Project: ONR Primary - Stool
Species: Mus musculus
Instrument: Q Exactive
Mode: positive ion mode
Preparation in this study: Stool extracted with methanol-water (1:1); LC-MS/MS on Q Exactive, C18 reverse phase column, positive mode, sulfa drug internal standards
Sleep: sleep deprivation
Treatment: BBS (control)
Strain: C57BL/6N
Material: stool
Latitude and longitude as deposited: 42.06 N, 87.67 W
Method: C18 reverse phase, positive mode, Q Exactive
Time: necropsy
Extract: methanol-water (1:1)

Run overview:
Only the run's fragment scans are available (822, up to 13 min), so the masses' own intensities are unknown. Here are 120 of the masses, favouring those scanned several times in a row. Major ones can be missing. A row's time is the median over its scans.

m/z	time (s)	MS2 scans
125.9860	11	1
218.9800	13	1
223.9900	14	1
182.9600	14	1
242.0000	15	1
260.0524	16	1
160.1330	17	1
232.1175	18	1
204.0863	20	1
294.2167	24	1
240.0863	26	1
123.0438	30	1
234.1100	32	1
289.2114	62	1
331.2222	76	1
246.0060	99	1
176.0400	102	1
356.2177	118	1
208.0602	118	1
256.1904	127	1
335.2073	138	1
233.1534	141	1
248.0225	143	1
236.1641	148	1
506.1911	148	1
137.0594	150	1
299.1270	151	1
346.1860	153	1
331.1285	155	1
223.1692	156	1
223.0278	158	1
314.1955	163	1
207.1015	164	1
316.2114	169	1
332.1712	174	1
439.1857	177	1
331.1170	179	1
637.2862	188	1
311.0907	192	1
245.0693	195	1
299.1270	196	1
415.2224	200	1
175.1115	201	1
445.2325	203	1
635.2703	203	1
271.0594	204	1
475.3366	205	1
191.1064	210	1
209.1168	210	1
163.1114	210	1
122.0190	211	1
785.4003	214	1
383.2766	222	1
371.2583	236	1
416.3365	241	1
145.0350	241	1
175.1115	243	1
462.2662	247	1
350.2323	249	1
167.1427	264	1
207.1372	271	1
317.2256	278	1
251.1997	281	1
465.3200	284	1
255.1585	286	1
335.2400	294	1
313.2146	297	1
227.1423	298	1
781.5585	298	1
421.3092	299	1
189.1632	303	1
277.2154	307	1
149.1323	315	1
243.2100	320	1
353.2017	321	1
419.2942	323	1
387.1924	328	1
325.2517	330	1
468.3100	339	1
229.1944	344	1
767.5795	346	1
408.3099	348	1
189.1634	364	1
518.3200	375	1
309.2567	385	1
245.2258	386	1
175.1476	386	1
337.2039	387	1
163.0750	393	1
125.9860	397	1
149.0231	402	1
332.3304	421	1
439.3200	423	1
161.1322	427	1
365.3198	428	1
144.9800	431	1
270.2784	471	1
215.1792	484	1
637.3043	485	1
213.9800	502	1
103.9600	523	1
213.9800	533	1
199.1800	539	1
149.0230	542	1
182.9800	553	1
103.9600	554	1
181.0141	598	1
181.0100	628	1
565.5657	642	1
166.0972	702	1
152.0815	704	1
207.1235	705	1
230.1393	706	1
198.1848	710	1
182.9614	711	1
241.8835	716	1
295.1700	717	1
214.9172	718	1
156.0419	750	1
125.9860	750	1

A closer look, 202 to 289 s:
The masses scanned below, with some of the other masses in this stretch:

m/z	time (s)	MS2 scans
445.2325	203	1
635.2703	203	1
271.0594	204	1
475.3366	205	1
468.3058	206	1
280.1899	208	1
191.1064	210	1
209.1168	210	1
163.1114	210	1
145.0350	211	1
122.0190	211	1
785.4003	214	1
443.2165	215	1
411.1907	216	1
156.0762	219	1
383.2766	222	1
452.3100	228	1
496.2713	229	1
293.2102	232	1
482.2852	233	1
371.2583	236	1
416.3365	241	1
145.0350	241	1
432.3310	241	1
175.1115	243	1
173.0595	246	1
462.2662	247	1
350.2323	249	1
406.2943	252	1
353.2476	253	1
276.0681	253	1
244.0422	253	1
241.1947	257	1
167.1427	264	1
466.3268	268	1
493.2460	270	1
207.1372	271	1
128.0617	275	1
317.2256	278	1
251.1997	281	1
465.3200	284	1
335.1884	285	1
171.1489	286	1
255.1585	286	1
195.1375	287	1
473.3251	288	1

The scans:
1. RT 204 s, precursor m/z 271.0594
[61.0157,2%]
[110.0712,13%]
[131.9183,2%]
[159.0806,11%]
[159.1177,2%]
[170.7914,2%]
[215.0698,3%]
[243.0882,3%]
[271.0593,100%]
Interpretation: Best ion formula, uncertain: C15H11O5+.

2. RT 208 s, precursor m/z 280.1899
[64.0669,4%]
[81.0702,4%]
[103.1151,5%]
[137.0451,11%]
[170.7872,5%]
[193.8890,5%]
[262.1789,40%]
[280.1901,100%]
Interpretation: Best ion formula, uncertain: C16H26NO3+. (p = 0.72).
Peaks: 81.0702 C6H9+ | 262.1789 C16H24NO2+ | 280.1901 C16H26NO3+ precursor
Ranked candidates for C16H25NO3 [M+H]+: CC1CC(O)C2(CCCN3CCCC32)C2CC(=O)OC12 0.11 | CC1CC(O)C23CCCN4CCCC42C(=O)CC3C1O 0.05 | CC1CC2(O)C(=O)CC(C1O)C21CCCN2CCCC21 0.05 | other 0.79

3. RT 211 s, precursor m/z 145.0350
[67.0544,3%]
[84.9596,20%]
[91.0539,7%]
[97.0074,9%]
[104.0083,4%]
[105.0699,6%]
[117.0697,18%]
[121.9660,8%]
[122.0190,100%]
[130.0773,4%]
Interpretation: Formula: undetermined. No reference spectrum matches.

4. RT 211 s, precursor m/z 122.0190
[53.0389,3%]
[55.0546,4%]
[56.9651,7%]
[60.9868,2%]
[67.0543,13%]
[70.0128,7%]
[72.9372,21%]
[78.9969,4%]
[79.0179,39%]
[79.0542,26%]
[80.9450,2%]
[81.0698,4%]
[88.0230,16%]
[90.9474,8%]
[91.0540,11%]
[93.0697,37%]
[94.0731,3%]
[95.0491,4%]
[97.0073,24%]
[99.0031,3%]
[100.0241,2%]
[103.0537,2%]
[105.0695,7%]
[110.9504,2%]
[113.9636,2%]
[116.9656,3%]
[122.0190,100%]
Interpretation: Formula: undetermined. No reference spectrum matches.

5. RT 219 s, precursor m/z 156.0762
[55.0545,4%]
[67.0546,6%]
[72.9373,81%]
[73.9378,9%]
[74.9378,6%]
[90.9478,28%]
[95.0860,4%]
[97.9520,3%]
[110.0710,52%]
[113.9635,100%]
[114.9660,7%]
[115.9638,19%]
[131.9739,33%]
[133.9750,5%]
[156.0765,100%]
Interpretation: Ion formula C6H10N3O2+; adduct and structure open. Much of the strong signal is not assigned to this ion.

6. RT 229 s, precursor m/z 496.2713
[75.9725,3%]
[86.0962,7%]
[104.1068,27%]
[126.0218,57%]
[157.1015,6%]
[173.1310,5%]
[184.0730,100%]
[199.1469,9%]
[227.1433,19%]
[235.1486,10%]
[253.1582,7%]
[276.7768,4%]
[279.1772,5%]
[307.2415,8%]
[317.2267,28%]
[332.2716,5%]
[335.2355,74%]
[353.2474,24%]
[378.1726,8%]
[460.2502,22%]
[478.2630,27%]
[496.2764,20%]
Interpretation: Formula only (level 4): ion C26H42NO6S+; adduct uncertain.
Peaks: 86.0962 C5H12N+ | 104.1068 C5H14NO+ | 126.0218 C2H8NO3S+ | 157.1015 C12H13+ | 199.1469 C15H19+ | 227.1433 C16H19O+ | 235.1486 C18H19+ | 253.1582 C18H21O+ | 279.1772 C17H27OS+ | 307.2415 C23H31+ | 317.2267 C24H29+ | 335.2355 C24H31O+ | 353.2474 C24H33O2+ | 378.1726 C20H28NO4S+ | 460.2502 C26H38NO4S+ | 478.2630 C26H40NO5S+ | 496.2764 C26H42NO6S+ precursor

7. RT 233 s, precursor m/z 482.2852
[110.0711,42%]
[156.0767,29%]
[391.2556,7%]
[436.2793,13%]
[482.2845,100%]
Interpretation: Likely formula C24H39N3O7 ([M+H]+, ion C24H40N3O7+). (p = 0.79).
Peaks: 110.0711 C5H8N3+ | 156.0767 C6H10N3O2+ | 436.2793 C23H38N3O5+ | 482.2845 C24H40N3O7+ precursor

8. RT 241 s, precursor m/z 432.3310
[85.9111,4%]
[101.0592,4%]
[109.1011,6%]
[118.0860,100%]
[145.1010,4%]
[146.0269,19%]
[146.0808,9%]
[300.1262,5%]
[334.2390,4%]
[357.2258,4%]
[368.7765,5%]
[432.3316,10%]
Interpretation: By mass alone: 146.0808 C6H12NO3+, 118.0860 C5H12NO2+, 109.1011 C8H13+. Candidate ion formulas, none certain: C23H46NO6+ 0.47. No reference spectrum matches.

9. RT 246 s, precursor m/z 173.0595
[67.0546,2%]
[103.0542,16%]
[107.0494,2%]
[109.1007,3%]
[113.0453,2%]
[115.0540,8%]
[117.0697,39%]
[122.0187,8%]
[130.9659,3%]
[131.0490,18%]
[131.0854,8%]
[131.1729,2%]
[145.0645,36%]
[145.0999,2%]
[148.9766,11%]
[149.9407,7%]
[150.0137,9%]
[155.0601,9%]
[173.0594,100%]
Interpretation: Ion formula C11H9O2+; adduct and structure open. (p = 1.00).
Peaks: 103.0542 C8H7+ | 107.0494 C7H7O+ | 115.0540 C9H7+ | 117.0697 C9H9+ | 131.0490 C9H7O+ | 145.0645 C10H9O+ | 173.0594 C11H9O2+ precursor

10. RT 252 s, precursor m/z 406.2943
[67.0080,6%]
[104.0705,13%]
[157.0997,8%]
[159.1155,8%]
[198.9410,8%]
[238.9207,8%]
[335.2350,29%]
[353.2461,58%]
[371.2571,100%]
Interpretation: Tentatively 3,12-Diketocholanic acid, CC(CCC(=O)O)C1CCC2C3CCC4CC(=O)CCC4(C)C3CC(=O)C12C (C24H36O4, [M+NH4]+). (p = 0.56). Likely class: Steroids and steroid derivatives.
Peaks: 335.2350 C24H31O+ | 353.2461 C24H33O2+ | 371.2571 C24H35O3+
Ranked candidates for C24H36O4 [M+NH4]+: 3,12-Diketocholanic acid, CC(CCC(=O)O)C1CCC2C3CCC4CC(=O)CCC4(C)C3CC(=O)C12C 0.56 | 3beta-Hydroxy-19-oxochol-5-en-24-oic Acid, CC(CCC(=O)O)C1CCC2C3CC=C4CC(O)CCC4(C=O)C3CCC12C 0.04 | CC(CCC(=O)O)C1CC(=O)C2=C3CCC4CC(O)CCC4(C)C3CCC21C 0.04 | other 0.36

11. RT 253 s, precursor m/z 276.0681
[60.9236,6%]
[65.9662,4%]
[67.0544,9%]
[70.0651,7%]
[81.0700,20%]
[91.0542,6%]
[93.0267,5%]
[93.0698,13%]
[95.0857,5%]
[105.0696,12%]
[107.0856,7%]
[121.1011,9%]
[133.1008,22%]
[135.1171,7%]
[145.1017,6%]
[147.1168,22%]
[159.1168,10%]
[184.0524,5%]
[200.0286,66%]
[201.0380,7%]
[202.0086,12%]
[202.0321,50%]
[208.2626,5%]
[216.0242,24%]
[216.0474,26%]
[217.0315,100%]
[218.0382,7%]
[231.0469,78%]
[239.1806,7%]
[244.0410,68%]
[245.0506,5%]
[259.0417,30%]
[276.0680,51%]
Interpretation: Ion formula C14H14NO3S+; adduct and structure open. (p = 0.90).
Peaks: 67.0544 C5H7+ | 70.0651 C4H8N+ | 81.0700 C6H9+ | 91.0542 C7H7+ | 93.0698 C7H9+ | 105.0696 C8H9+ | 107.0856 C8H11+ | 145.1017 C11H13+ | 200.0286 C12H8OS+• | 202.0086 C11H6O2S+• | 202.0321 C11H8NOS+ | 216.0242 C12H8O2S+• | 216.0474 C12H10NOS+ | 217.0315 C12H9O2S+ | 231.0469 C13H11O2S+ | 259.0417 C14H11O3S+ | 276.0680 C14H14NO3S+ precursor

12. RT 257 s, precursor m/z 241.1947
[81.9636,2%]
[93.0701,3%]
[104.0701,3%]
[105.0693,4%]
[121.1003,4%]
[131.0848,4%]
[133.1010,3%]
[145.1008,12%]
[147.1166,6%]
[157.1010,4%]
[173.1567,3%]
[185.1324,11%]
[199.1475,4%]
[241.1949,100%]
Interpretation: Ion formula C18H25+; adduct and structure open. (p = 0.99).
Peaks: 93.0701 C7H9+ | 105.0693 C8H9+ | 121.1003 C9H13+ | 131.0848 C10H11+ | 133.1010 C10H13+ | 145.1008 C11H13+ | 147.1166 C11H15+ | 157.1010 C12H13+ | 185.1324 C14H17+ | 199.1475 C15H19+ | 241.1949 C18H25+ precursor
Ranked candidates: 19 norandrosterone, CC12CCC3C4CCC(O)CC4CCC3C1CCC2=O as [M+H-2H2O]+ 0.37 | CC1=C2CCC3C4=C(CCC3C2CC1)CC(O)CC4 as [M+H-H2O]+ 0.03 | other 0.60

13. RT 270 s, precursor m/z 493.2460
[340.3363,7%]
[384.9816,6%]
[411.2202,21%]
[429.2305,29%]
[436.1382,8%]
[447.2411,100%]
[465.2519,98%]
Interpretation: Losses from the precursor: CO to 465.2519, CH2O2 to 447.2411, CH2O2 + H2O to 429.2305. Candidate ion formulas, none certain: C23H41O9S+ 0.28; C32H33N2O3+ 0.18. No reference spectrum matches.

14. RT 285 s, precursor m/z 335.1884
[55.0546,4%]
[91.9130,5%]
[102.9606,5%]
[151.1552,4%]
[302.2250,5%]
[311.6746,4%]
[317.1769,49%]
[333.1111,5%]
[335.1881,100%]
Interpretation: Best ion formula, uncertain: C19H28ClN2O+. A better scan would help confirm this. (p = 0.81).
Peaks: 55.0546 C4H7+ | 317.1769 C19H26ClN2+ | 335.1881 C19H28ClN2O+ precursor

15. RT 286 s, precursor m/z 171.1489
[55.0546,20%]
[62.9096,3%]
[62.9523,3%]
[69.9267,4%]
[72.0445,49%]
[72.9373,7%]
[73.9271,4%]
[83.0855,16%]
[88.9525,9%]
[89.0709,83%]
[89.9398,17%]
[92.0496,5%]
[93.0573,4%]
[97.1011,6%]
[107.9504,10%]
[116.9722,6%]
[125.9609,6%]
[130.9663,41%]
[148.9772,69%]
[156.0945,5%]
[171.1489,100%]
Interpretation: Tentatively 3-Cyclohexyl-1,1-dimethylurea, CN(C)C(=O)NC1CCCCC1 (C9H18N2O, [M+H]+). (p = 0.59).
Peaks: 55.0546 C4H7+ | 72.0445 C3H6NO+ | 83.0855 C6H11+ | 89.0709 C3H9N2O+ | 92.0496 C6H6N+ | 97.1011 C7H13+ | 171.1489 C9H19N2O+ precursor
Ranked candidates for C9H18N2O [M+H]+: 3-Cyclohexyl-1,1-dimethylurea, CN(C)C(=O)NC1CCCCC1 0.59 | other 0.41

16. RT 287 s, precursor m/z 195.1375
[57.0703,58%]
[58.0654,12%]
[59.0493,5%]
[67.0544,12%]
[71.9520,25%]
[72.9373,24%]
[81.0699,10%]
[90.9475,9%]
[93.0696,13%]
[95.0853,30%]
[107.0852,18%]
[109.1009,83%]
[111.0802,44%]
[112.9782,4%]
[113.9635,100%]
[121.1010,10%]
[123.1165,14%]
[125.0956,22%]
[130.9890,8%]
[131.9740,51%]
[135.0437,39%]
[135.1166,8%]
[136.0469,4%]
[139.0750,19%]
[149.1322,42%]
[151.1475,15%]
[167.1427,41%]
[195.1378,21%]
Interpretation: Likely formula C12H18O2 ([M+H]+, ion C12H19O2+). (p = 0.73).
Peaks: 57.0703 C4H9+ | 59.0493 C3H7O+ | 67.0544 C5H7+ | 81.0699 C6H9+ | 93.0696 C7H9+ | 95.0853 C7H11+ | 107.0852 C8H11+ | 109.1009 C8H13+ | 111.0802 C7H11O+ | 121.1010 C9H13+ | 123.1165 C9H15+ | 125.0956 C8H13O+ | 135.1166 C10H15+ | 139.0750 C8H11O2+ | 149.1322 C11H17+ | 151.1475 C11H19+ | 167.1427 C11H19O+ | 195.1378 C12H19O2+ precursor

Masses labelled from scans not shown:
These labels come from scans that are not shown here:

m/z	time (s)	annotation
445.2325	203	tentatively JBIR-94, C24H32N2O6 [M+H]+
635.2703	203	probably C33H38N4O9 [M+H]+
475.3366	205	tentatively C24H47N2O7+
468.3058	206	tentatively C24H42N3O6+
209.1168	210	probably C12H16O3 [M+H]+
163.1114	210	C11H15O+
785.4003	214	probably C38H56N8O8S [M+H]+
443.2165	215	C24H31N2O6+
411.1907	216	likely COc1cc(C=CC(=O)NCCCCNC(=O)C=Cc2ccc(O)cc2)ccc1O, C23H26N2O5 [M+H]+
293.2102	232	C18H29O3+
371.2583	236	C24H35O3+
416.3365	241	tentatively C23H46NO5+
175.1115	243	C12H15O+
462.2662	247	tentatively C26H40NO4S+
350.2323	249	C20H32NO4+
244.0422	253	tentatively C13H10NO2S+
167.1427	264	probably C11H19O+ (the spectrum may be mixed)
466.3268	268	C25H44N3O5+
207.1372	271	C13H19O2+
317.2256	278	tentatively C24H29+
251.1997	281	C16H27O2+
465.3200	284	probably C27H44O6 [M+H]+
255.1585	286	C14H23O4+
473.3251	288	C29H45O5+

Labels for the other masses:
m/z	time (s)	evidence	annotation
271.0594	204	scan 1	tentatively C15H11O5+
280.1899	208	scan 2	tentatively C16H26NO3+
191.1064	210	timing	probably [M+H-H2O]+ of the molecule that gives 209.1168 (C12H16O3)
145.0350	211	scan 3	not assigned
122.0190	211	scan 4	not assigned
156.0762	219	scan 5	probably C6H10N3O2+ (the spectrum may be mixed)
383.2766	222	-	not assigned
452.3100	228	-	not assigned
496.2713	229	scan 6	C26H42NO6S+
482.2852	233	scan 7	probably C24H39N3O7 [M+H]+
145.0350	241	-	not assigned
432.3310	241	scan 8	not assigned
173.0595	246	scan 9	C11H9O2+
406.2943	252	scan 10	tentatively 3,12-Diketocholanic acid, C24H36O4 [M+NH4]+
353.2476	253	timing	probably [M+H-2H2O]+ of the molecule that gives 406.2943 (tentatively 3,12-Diketocholanic acid)
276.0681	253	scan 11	C14H14NO3S+
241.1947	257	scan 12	C18H25+
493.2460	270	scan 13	not assigned
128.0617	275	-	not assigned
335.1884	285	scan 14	tentatively C19H28ClN2O+
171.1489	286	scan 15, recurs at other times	tentatively 3-Cyclohexyl-1,1-dimethylurea, C9H18N2O [M+H]+ (perhaps background, or a peak's tail)
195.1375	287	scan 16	probably C12H18O2 [M+H]+

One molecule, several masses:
- At 210 s, 2 masses probably come from one molecule, C12H16O3: 209.1168 [M+H]+ and 191.1064 [M+H-H2O]+.
- At 252 s, 2 masses probably come from one molecule, tentatively 3,12-Diketocholanic acid (C24H36O4): 406.2943 [M+NH4]+ and 353.2476 [M+H-2H2O]+.